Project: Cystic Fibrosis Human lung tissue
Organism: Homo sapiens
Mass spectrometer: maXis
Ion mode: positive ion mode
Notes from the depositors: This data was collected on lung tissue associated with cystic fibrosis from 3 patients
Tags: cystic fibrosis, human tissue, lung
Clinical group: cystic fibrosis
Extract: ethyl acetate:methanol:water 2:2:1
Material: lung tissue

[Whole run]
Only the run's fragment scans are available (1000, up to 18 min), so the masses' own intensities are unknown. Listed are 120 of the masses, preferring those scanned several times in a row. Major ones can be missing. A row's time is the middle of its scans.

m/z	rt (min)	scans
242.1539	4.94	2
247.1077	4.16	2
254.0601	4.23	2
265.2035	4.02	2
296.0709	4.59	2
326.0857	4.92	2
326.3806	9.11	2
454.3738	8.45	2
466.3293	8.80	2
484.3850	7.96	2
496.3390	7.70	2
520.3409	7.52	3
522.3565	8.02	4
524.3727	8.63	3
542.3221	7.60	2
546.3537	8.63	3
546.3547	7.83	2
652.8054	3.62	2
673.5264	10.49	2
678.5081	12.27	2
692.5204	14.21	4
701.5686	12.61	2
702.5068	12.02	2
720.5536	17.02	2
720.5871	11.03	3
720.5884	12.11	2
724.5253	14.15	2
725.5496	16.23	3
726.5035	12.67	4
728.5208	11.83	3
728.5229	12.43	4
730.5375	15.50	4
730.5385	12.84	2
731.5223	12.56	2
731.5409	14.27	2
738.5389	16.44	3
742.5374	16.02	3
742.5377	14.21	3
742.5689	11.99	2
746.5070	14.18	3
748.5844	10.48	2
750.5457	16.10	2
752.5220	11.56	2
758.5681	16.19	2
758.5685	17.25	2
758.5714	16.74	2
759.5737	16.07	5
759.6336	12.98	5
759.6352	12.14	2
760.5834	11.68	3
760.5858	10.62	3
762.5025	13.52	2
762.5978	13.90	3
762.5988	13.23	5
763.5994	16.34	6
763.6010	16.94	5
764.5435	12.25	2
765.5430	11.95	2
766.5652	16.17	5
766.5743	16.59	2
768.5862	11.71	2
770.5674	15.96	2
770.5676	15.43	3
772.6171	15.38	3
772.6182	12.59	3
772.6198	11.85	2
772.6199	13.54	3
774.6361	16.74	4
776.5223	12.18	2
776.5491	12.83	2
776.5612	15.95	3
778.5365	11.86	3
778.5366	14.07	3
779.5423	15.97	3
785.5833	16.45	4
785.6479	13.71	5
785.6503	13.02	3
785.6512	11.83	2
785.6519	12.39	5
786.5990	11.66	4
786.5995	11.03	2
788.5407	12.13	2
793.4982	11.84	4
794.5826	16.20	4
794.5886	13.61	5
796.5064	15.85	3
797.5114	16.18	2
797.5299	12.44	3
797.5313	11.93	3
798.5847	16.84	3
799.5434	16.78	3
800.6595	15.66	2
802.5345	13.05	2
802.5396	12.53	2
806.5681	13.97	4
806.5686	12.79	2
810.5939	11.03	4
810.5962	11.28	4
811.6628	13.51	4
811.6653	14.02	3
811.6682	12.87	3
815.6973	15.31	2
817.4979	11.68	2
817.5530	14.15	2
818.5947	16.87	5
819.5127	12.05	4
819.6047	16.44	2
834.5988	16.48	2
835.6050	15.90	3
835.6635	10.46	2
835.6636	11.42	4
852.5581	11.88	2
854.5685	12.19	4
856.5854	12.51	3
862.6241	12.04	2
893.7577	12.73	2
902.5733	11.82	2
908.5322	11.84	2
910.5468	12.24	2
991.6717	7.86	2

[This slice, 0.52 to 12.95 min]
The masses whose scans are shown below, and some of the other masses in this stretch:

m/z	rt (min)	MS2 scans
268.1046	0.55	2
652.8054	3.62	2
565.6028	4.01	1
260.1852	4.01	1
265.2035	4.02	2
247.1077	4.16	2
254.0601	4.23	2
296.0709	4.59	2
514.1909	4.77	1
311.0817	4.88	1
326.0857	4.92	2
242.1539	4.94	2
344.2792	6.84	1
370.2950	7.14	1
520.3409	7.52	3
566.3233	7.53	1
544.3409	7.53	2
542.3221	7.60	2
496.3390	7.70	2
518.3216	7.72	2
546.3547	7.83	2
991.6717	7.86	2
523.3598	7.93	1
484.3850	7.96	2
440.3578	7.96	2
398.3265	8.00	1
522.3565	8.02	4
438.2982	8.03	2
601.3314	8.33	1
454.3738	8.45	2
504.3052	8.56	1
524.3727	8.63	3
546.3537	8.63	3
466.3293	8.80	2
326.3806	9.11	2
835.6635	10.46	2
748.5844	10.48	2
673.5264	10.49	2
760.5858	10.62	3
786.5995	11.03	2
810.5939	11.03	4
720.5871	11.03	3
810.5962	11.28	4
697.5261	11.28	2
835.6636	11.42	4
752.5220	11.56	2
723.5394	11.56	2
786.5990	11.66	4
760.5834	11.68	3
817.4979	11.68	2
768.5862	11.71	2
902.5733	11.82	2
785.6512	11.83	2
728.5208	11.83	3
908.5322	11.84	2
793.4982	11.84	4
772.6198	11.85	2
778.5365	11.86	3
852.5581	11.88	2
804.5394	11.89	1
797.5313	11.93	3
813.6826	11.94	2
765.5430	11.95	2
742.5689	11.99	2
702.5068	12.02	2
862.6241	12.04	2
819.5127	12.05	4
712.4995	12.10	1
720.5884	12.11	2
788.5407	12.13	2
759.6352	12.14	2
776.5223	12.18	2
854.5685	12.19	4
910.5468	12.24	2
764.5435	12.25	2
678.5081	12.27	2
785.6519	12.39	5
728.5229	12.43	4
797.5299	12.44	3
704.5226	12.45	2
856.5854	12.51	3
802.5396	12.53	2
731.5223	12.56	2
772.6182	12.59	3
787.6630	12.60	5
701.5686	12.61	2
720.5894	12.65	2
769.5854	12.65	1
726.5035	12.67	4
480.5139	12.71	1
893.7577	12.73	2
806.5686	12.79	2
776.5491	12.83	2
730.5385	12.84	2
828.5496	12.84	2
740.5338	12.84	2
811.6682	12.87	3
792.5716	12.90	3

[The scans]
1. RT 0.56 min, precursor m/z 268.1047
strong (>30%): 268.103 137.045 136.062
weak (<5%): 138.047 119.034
Likely Adenosine, Nc1ncnc2c1ncn2C1OC(CO)C(O)C1O (C10H13N5O4, [M+H]+). Class: Purine nucleosides.
Candidates for C10H13N5O4 [M+H]+, with the chance of each: Adenosine, Nc1ncnc2c1ncn2C1OC(CO)C(O)C1O: 0.84 | something else: 0.16
Annotated peaks: m/z 136.062 C5H6N5+ protonated adenine | m/z 137.045 C5H5N4O+ | m/z 268.103 C10H14N5O4+ (precursor)

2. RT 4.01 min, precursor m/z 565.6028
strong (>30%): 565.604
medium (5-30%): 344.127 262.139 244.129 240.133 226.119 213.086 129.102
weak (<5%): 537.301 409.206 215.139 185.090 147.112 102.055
Not annotated.

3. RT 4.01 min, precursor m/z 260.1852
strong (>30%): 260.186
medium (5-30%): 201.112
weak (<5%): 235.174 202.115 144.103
Ion formula probably C13H26NO4+.
Annotated peaks: m/z 144.103 C7H14NO2+ | m/z 201.112 C10H17O4+ (loss of C3H9N) | m/z 260.186 C13H26NO4+ (precursor)

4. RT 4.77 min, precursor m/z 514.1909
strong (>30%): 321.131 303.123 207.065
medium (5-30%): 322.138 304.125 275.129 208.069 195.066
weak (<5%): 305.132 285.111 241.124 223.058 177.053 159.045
[M+NH4]+ of C23H28O12; probably mycophenolic acid acyl glucuronide, COc1c(C)c2c(c(O)c1CC=C(C)CCC(=O)OC1OC(C(=O)O)C(O)C(O)C1O)C(=O)OC2 or a near isomer. Class: Organooxygen compounds.
Annotated peaks: m/z 159.045 C10H7O2+ | m/z 195.066 C10H11O4+ | m/z 207.065 C11H11O4+ | m/z 275.129 C16H19O4+ | m/z 303.123 C17H19O5+ | m/z 321.131 C17H21O6+

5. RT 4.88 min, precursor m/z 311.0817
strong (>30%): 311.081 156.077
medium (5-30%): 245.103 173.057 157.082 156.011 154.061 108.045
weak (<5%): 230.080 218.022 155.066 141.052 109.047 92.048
Likely Sulfadimethoxine, COc1cc(NS(=O)(=O)c2ccc(N)cc2)nc(OC)n1 (C12H14N4O4S, [M+H]+). Class: Benzene and substituted derivatives.
Candidates for C12H14N4O4S [M+H]+, with the chance of each: Sulfadimethoxine, COc1cc(NS(=O)(=O)c2ccc(N)cc2)nc(OC)n1: 0.78 | sulphamoprine, COc1cc(OC)nc(NS(=O)(=O)c2ccc(N)cc2)n1: 0.09 | Sulfadoxine, COc1ncnc(NS(=O)(=O)c2ccc(N)cc2)c1OC: 0.05 | something else: 0.08
Annotated peaks: m/z 92.048 C6H6N+ | m/z 108.045 C6H6NO+ | m/z 154.061 C6H8N3O2+ | m/z 156.011 C6H6NO2S+ | m/z 156.077 C6H10N3O2+ | m/z 173.057 C6H9N2O4+ | m/z 245.103 C12H13N4O2+ (loss of H2O2S) | m/z 311.081 C12H15N4O4S+ (precursor)

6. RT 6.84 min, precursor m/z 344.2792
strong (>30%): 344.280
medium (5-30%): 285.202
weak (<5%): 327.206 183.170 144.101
Ion formula probably C19H38NO4+. A better scan would help confirm this.

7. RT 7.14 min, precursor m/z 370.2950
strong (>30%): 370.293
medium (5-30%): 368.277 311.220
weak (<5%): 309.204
The ion is C21H40NO4+. A better scan would help confirm this.

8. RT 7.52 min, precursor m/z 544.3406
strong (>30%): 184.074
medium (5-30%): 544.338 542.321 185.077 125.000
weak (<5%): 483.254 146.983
Tentatively the lipid LPC 20:4 (C28H50NO7P, [M+H]+).

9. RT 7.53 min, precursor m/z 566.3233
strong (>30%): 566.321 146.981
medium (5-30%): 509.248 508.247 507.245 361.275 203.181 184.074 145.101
Comes out with scan 8, and the two masses fit one molecule, C28H50NO7P, as [M+H]+ there and [M+Na]+ here. The ion is then C28H50NNaO7P+.
Annotated peaks: m/z 145.101 C11H13+ | m/z 203.181 C15H23+ | m/z 507.245 C25H41NaO7P+ (loss of C3H9N) | m/z 566.321 C28H50NNaO7P+ (precursor)

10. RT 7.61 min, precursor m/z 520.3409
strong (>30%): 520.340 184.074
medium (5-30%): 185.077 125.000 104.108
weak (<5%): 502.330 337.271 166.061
Level 3: LPC 18:2 | C26H50NO7P | [M+H]+.
Annotated peaks: m/z 104.108 C5H14NO+ | m/z 502.330 C26H49NO6P+ (loss of H2O) | m/z 520.340 C26H51NO7P+ (precursor)

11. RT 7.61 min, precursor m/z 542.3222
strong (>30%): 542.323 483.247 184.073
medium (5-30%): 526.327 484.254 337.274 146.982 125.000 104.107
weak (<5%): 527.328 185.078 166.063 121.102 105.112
Comes out with scan 10, and together they fit one molecule, C26H50NO7P, as [M+H]+ there and [M+Na]+ here. That would make the ion C26H50NNaO7P+.
Annotated peaks: m/z 104.107 C5H14NO+ | m/z 121.102 C9H13+ | m/z 483.247 C23H41NaO7P+ (loss of C3H9N) | m/z 542.323 C26H50NNaO7P+ (precursor)

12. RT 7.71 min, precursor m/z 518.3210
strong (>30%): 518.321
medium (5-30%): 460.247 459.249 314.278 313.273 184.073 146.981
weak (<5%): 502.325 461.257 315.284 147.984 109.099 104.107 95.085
Tentatively the lipid LPC 16:0 (C24H50NO7P, [M+Na]+).
Annotated peaks: m/z 95.085 C7H11+ | m/z 104.107 C5H14NO+ | m/z 313.273 C19H37O3+ | m/z 459.249 C21H41NaO7P+ (loss of C3H9N) | m/z 460.247 C20H40NNaO7P+ (loss of C4H10) | m/z 518.321 C24H50NNaO7P+ (precursor)

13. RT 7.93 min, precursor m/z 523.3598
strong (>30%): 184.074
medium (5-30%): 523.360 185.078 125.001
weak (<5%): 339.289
The ion is C26H53NO7P+. Class: Glycerophospholipids. The selected precursor is its M+1 isotope peak.

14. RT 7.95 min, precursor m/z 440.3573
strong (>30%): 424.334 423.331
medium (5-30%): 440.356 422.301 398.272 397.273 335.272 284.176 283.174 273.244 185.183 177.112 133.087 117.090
C22H50NO7+; most likely C22H46O7 as [M+NH4]+. No structure assigned. Class: Organooxygen compounds. A better scan would help confirm this.
Candidates for C22H46O7 [M+NH4]+, with the chance of each: CCCCCCCCCCOCCOCCOCCOCCOCCOCCO: 0.48 | CCCCCC(CCC)COCCOCCOCCOCCOCCOCCO: 0.04 | CCCCCCCC(C)COCCOCCOCCOCCOCCOCCO: 0.03 | CC(C)CCCCCCCOCCOCCOCCOCCOCCOCCO: 0.03 | something else: 0.42
Annotated peaks: m/z 117.090 C6H13O2+ | m/z 177.112 C8H17O4+ | m/z 283.174 C12H27O7+ | m/z 423.331 C22H47O7+ (loss of NH3) | m/z 440.356 C22H50NO7+ (precursor)

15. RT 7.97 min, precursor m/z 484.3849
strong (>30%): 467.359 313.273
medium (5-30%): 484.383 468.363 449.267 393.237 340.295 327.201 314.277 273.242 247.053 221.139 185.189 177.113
The ion is C24H54NO8+. A better scan would help confirm this.

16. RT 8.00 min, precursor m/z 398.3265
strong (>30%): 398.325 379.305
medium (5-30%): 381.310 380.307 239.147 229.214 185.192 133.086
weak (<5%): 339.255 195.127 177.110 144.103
The ion is C23H44NO4+. Class: Fatty Acyls. A better scan would help confirm this.
Annotated peaks: m/z 144.103 C7H14NO2+ | m/z 339.255 C20H35O4+ (loss of C3H9N) | m/z 398.325 C23H44NO4+ (precursor)

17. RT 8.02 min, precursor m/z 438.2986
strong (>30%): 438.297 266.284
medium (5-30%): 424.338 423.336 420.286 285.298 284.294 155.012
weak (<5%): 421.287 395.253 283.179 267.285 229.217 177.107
Probably LPE O-16:1, C21H44NO6P, as [M+H]+.
Annotated peaks: m/z 229.217 C14H29O2+ | m/z 266.284 C18H36N+ | m/z 284.294 C18H38NO+ | m/z 395.253 C19H40O6P+ (loss of C2H5N) | m/z 420.286 C21H43NO5P+ (loss of H2O) | m/z 438.297 C21H45NO6P+ (precursor)

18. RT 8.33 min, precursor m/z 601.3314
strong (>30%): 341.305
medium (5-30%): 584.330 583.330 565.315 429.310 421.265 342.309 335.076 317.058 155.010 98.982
Probably LPI 18:0, C27H53O12P, as [M+H]+.
Annotated peaks: m/z 155.010 C3H8O5P+ | m/z 335.076 C9H20O11P+ | m/z 341.305 C21H41O3+ | m/z 429.310 C24H46O4P+ | m/z 565.315 C27H50O10P+ (loss of 2 H2O)

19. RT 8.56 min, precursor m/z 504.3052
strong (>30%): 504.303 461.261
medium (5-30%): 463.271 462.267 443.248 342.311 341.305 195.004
Tentatively the lipid LPE 18:0 (C23H48NO7P, [M+Na]+). A better scan would help confirm this.
Annotated peaks: m/z 341.305 C21H41O3+ | m/z 461.261 C21H43NaO7P+ (loss of C2H5N) | m/z 504.303 C23H48NNaO7P+ (precursor)

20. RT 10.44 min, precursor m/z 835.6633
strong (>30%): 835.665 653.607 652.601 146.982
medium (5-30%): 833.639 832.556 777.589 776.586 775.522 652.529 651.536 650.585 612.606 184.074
C47H93N2NaO6P+; most likely C47H93N2O6P as [M+Na]+. No structure assigned. Class: Sphingolipids.
Annotated peaks: m/z 776.586 C44H84NNaO6P+ (loss of C3H9N) | m/z 777.589 C43H83N2NaO6P+ (loss of C4H10) | m/z 835.665 C47H93N2NaO6P+ (precursor)

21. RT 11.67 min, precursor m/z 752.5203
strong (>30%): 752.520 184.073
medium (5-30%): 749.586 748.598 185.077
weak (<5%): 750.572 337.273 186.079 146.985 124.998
Probably PC 34:5, C42H74NO8P, as [M+H]+. A better scan would help confirm this.

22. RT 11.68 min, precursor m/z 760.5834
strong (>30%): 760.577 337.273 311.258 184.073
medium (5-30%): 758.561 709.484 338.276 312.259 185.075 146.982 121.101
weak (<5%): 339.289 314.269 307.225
Ion formula probably C42H83NO8P+.
Annotated peaks: m/z 121.101 C9H13+ | m/z 307.225 C19H31O3+ | m/z 311.258 C19H35O3+ | m/z 314.269 C18H36NO3+ | m/z 337.273 C21H37O3+ | m/z 339.289 C21H39O3+ | m/z 760.577 C42H83NO8P+ (precursor)

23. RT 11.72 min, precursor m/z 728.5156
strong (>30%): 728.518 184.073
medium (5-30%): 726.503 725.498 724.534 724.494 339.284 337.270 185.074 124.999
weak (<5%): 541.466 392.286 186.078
C40H75NO8P+; most likely C40H74NO8P as [M+H]+. No structure assigned. Class: Glycerophospholipids.

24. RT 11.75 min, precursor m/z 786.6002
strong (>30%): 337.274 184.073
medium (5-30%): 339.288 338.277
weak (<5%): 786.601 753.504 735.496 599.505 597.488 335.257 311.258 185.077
Ion formula probably C44H85NO8P+. Class: Glycerophospholipids. A better scan would help confirm this.
Annotated peaks: m/z 337.274 C21H37O3+ | m/z 339.288 C21H39O3+ | m/z 786.601 C44H85NO8P+ (precursor)

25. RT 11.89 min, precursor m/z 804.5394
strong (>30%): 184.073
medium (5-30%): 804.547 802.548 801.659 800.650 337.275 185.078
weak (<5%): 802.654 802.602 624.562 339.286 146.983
C42H79NO11P+; most likely C42H78NO11P as [M+H]+. No structure assigned.
Annotated peaks: m/z 337.275 C21H37O3+ | m/z 339.286 C21H39O3+ | m/z 804.547 C42H79NO11P+ (precursor)

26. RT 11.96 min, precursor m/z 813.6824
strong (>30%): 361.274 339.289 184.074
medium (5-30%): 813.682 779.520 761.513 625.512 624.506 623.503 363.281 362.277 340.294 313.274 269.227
SM 42:2;O2, C47H93N2O6P, [M+H]+; sphingomyelin by its class-specific fragments.
Annotated peaks: m/z 269.227 C20H29+ | m/z 339.289 C21H39O3+ | m/z 813.682 C47H94N2O6P+ (precursor)

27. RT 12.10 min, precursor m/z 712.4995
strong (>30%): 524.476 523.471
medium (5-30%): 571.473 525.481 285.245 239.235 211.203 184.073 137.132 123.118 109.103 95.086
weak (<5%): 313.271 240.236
Unassigned.

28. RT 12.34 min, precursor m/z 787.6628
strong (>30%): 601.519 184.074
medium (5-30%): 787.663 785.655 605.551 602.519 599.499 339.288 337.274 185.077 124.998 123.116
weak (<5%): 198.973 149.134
Tentatively the lipid SM 40:2;O2 (C45H89N2O6P, [M+H]+). The selected precursor is its M+2 isotope peak.

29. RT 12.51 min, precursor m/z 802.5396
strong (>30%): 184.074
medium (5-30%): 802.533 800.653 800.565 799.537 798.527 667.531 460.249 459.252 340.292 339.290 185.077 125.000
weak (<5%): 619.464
C46H77NO8P+; most likely C46H76NO8P as [M+H]+. No structure assigned. Class: Glycerophospholipids.
Annotated peaks: m/z 339.290 C21H39O3+ | m/z 459.252 C23H40O7P+ | m/z 460.249 C22H39NO7P+ | m/z 667.531 C43H71O5+ | m/z 802.533 C46H77NO8P+ (precursor)

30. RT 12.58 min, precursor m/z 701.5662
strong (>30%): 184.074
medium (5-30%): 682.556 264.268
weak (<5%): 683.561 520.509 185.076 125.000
Probably SM 34:2;O2, C39H77N2O6P, as [M+H]+. A better scan would help confirm this.
Annotated peaks: m/z 264.268 C18H34N+

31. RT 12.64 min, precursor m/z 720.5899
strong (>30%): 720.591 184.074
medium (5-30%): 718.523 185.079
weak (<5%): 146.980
C40H83NO7P+; most likely C40H82NO7P as [M+H]+. No structure assigned. Class: Glycerophospholipids.

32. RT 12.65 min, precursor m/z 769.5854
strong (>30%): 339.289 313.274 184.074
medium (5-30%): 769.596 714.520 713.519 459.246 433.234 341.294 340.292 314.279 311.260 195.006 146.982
Tentatively the lipid SM 38:4;O3 (C43H81N2O7P, [M+H]+).
Annotated peaks: m/z 339.289 C21H39O3+ | m/z 433.234 C21H38O7P+ | m/z 713.519 C39H74N2O7P+ (loss of C4H8)

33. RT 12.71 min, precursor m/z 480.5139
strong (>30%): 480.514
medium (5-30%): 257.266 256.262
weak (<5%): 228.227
Ion formula probably C32H66NO+. A better scan would help confirm this.
Annotated peaks: m/z 256.262 C16H34NO+ | m/z 480.514 C32H66NO+ (precursor)

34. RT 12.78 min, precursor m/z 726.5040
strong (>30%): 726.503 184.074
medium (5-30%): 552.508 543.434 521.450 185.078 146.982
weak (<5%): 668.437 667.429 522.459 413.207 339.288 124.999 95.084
Tentatively the lipid PC 32:4 (C40H72NO8P, [M+H]+). A better scan would help confirm this.
Annotated peaks: m/z 667.429 C37H64O8P+ (loss of C3H9N) | m/z 726.503 C40H73NO8P+ (precursor)

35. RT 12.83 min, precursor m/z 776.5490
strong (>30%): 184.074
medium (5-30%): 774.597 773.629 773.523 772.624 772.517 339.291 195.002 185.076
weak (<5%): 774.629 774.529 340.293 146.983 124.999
Ion formula probably C41H79NO10P+. Class: Glycerophospholipids. A better scan would help confirm this.
Annotated peaks: m/z 339.291 C21H39O3+

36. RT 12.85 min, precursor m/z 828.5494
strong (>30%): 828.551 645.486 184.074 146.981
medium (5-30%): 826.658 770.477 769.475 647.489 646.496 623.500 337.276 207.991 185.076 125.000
Ion formula probably C46H80NNaO8P+. Class: Glycerophospholipids.
Annotated peaks: m/z 769.475 C43H71NaO8P+ (loss of C3H9N) | m/z 770.477 C42H70NNaO8P+ (loss of C4H10) | m/z 828.551 C46H80NNaO8P+ (precursor)

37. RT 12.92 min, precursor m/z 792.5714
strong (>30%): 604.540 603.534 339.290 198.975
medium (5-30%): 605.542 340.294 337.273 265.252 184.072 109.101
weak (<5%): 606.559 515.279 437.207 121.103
Ion formula probably C42H83NO10P+. Class: Glycerophospholipids. A better scan would help confirm this.
Annotated peaks: m/z 109.101 C8H13+ | m/z 265.252 C18H33O+ | m/z 337.273 C21H37O3+ | m/z 339.290 C21H39O3+ | m/z 603.534 C39H71O4+ | m/z 606.559 C35H77NO4P+

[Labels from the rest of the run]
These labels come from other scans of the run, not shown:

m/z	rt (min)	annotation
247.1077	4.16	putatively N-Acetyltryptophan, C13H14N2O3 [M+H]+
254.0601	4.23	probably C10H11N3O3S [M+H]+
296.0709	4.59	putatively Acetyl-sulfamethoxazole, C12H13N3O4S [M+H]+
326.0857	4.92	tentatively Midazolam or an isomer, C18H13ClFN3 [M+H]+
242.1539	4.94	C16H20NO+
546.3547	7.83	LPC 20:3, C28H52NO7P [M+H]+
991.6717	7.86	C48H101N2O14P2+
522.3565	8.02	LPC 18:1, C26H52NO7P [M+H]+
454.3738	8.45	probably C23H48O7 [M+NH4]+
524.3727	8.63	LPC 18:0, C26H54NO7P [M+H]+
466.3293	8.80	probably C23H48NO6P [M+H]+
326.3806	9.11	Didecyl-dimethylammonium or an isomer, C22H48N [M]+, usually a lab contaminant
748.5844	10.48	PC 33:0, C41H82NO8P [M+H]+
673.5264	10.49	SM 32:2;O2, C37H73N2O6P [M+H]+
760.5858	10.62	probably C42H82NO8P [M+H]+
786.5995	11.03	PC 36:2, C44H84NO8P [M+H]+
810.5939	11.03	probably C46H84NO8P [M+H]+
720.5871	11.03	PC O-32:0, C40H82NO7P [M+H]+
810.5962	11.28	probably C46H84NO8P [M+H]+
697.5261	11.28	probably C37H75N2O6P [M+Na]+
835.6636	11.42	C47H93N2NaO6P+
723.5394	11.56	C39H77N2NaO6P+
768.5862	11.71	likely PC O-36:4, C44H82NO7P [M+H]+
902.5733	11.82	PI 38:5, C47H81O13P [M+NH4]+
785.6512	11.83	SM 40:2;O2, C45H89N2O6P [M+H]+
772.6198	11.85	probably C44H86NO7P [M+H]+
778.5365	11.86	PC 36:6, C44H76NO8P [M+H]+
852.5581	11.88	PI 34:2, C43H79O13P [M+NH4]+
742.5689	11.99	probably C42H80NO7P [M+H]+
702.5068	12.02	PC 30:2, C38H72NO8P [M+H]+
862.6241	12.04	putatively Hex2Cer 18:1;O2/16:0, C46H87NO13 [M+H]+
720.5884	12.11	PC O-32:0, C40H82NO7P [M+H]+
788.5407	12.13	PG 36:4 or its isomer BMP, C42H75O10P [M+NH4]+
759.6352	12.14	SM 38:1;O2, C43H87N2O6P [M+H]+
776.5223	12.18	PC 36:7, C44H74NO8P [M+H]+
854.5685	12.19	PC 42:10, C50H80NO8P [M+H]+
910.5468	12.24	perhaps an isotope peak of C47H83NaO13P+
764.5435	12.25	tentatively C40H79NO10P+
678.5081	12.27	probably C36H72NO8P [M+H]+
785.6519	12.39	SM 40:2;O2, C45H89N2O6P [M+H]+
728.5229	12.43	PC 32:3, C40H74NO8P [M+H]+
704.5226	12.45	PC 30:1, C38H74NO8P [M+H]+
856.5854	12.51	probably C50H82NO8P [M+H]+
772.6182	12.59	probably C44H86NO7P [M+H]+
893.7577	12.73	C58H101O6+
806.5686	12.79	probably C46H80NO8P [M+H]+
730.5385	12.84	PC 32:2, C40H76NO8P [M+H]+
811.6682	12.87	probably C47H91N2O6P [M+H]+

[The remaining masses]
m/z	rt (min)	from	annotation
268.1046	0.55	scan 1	likely Adenosine, C10H13N5O4 [M+H]+
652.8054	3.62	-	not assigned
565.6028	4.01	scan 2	not assigned
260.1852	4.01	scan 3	tentatively C13H26NO4+
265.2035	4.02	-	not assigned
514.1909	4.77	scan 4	likely mycophenolic acid acyl glucuronide or an isomer, C23H28O12 [M+NH4]+
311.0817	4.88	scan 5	likely Sulfadimethoxine, C12H14N4O4S [M+H]+, often an added standard
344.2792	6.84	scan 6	tentatively C19H38NO4+
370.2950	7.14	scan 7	probably C21H40NO4+
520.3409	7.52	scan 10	LPC 18:2, C26H50NO7P [M+H]+
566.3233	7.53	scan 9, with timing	probably [M+Na]+ of the molecule that gives 544.3409 (tentatively LPC 20:4)
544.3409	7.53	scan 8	tentatively LPC 20:4, C28H50NO7P [M+H]+
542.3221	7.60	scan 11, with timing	probably [M+Na]+ of the molecule that gives 520.3409 (LPC 18:2)
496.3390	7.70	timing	probably [M+H]+ of the molecule that gives 518.3216 (tentatively LPC 16:0)
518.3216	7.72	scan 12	tentatively LPC 16:0, C24H50NO7P [M+Na]+
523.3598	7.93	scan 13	perhaps an isotope peak of C26H53NO7P+
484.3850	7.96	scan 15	probably C24H54NO8+
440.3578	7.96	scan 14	probably C22H46O7 [M+NH4]+
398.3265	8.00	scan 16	probably C23H44NO4+
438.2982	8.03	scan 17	likely LPE O-16:1, C21H44NO6P [M+H]+
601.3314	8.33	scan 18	likely LPI 18:0, C27H53O12P [M+H]+
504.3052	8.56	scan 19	tentatively LPE 18:0, C23H48NO7P [M+Na]+
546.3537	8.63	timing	probably [M+Na]+ of the molecule that gives 524.3727 (LPC 18:0)
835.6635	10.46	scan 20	probably C47H93N2O6P [M+Na]+
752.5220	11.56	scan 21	likely PC 34:5, C42H74NO8P [M+H]+
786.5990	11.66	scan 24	tentatively C44H85NO8P+
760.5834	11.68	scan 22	tentatively C42H83NO8P+
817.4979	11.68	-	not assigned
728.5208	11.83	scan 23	probably C40H74NO8P [M+H]+
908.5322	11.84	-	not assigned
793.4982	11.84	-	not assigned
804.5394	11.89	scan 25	probably C42H78NO11P [M+H]+
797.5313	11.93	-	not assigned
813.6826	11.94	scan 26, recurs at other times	SM 42:2;O2, C47H93N2O6P [M+H]+ (perhaps background, or a peak's tail)
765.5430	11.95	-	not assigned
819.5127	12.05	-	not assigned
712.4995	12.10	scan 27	not assigned
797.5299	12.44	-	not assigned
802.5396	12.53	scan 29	probably C46H76NO8P [M+H]+
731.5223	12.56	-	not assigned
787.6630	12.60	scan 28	perhaps an isotope peak of C45H90N2O6P+
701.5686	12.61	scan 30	likely SM 34:2;O2, C39H77N2O6P [M+H]+
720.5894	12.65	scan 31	probably C40H82NO7P [M+H]+
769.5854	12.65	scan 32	tentatively SM 38:4;O3, C43H81N2O7P [M+H]+
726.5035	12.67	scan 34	tentatively PC 32:4, C40H72NO8P [M+H]+
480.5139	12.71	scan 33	tentatively C32H66NO+
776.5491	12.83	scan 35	tentatively C41H79NO10P+
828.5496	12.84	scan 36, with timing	probably [M+Na]+ of the molecule that gives 806.5686 (C46H80NO8P)
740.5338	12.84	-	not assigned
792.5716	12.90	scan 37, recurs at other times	tentatively C42H83NO10P+ (perhaps background, or a peak's tail)

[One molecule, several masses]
- At 7.52 min, 2 masses probably come from one molecule, LPC 18:2 (C26H50NO7P): 520.3409 [M+H]+ and 542.3221 [M+Na]+.
- At 7.53 min, 2 masses probably come from one molecule, tentatively LPC 20:4 (C28H50NO7P): 544.3409 [M+H]+ and 566.3233 [M+Na]+.
- At 7.72 min, 2 masses probably come from one molecule, tentatively LPC 16:0 (C24H50NO7P): 518.3216 [M+Na]+ and 496.3390 [M+H]+.
- At 8.63 min, 2 masses probably come from one molecule, LPC 18:0 (C26H54NO7P): 524.3727 [M+H]+ and 546.3537 [M+Na]+.
- At 12.79 min, 2 masses probably come from one molecule, C46H80NO8P: 806.5686 [M+H]+ and 828.5496 [M+Na]+.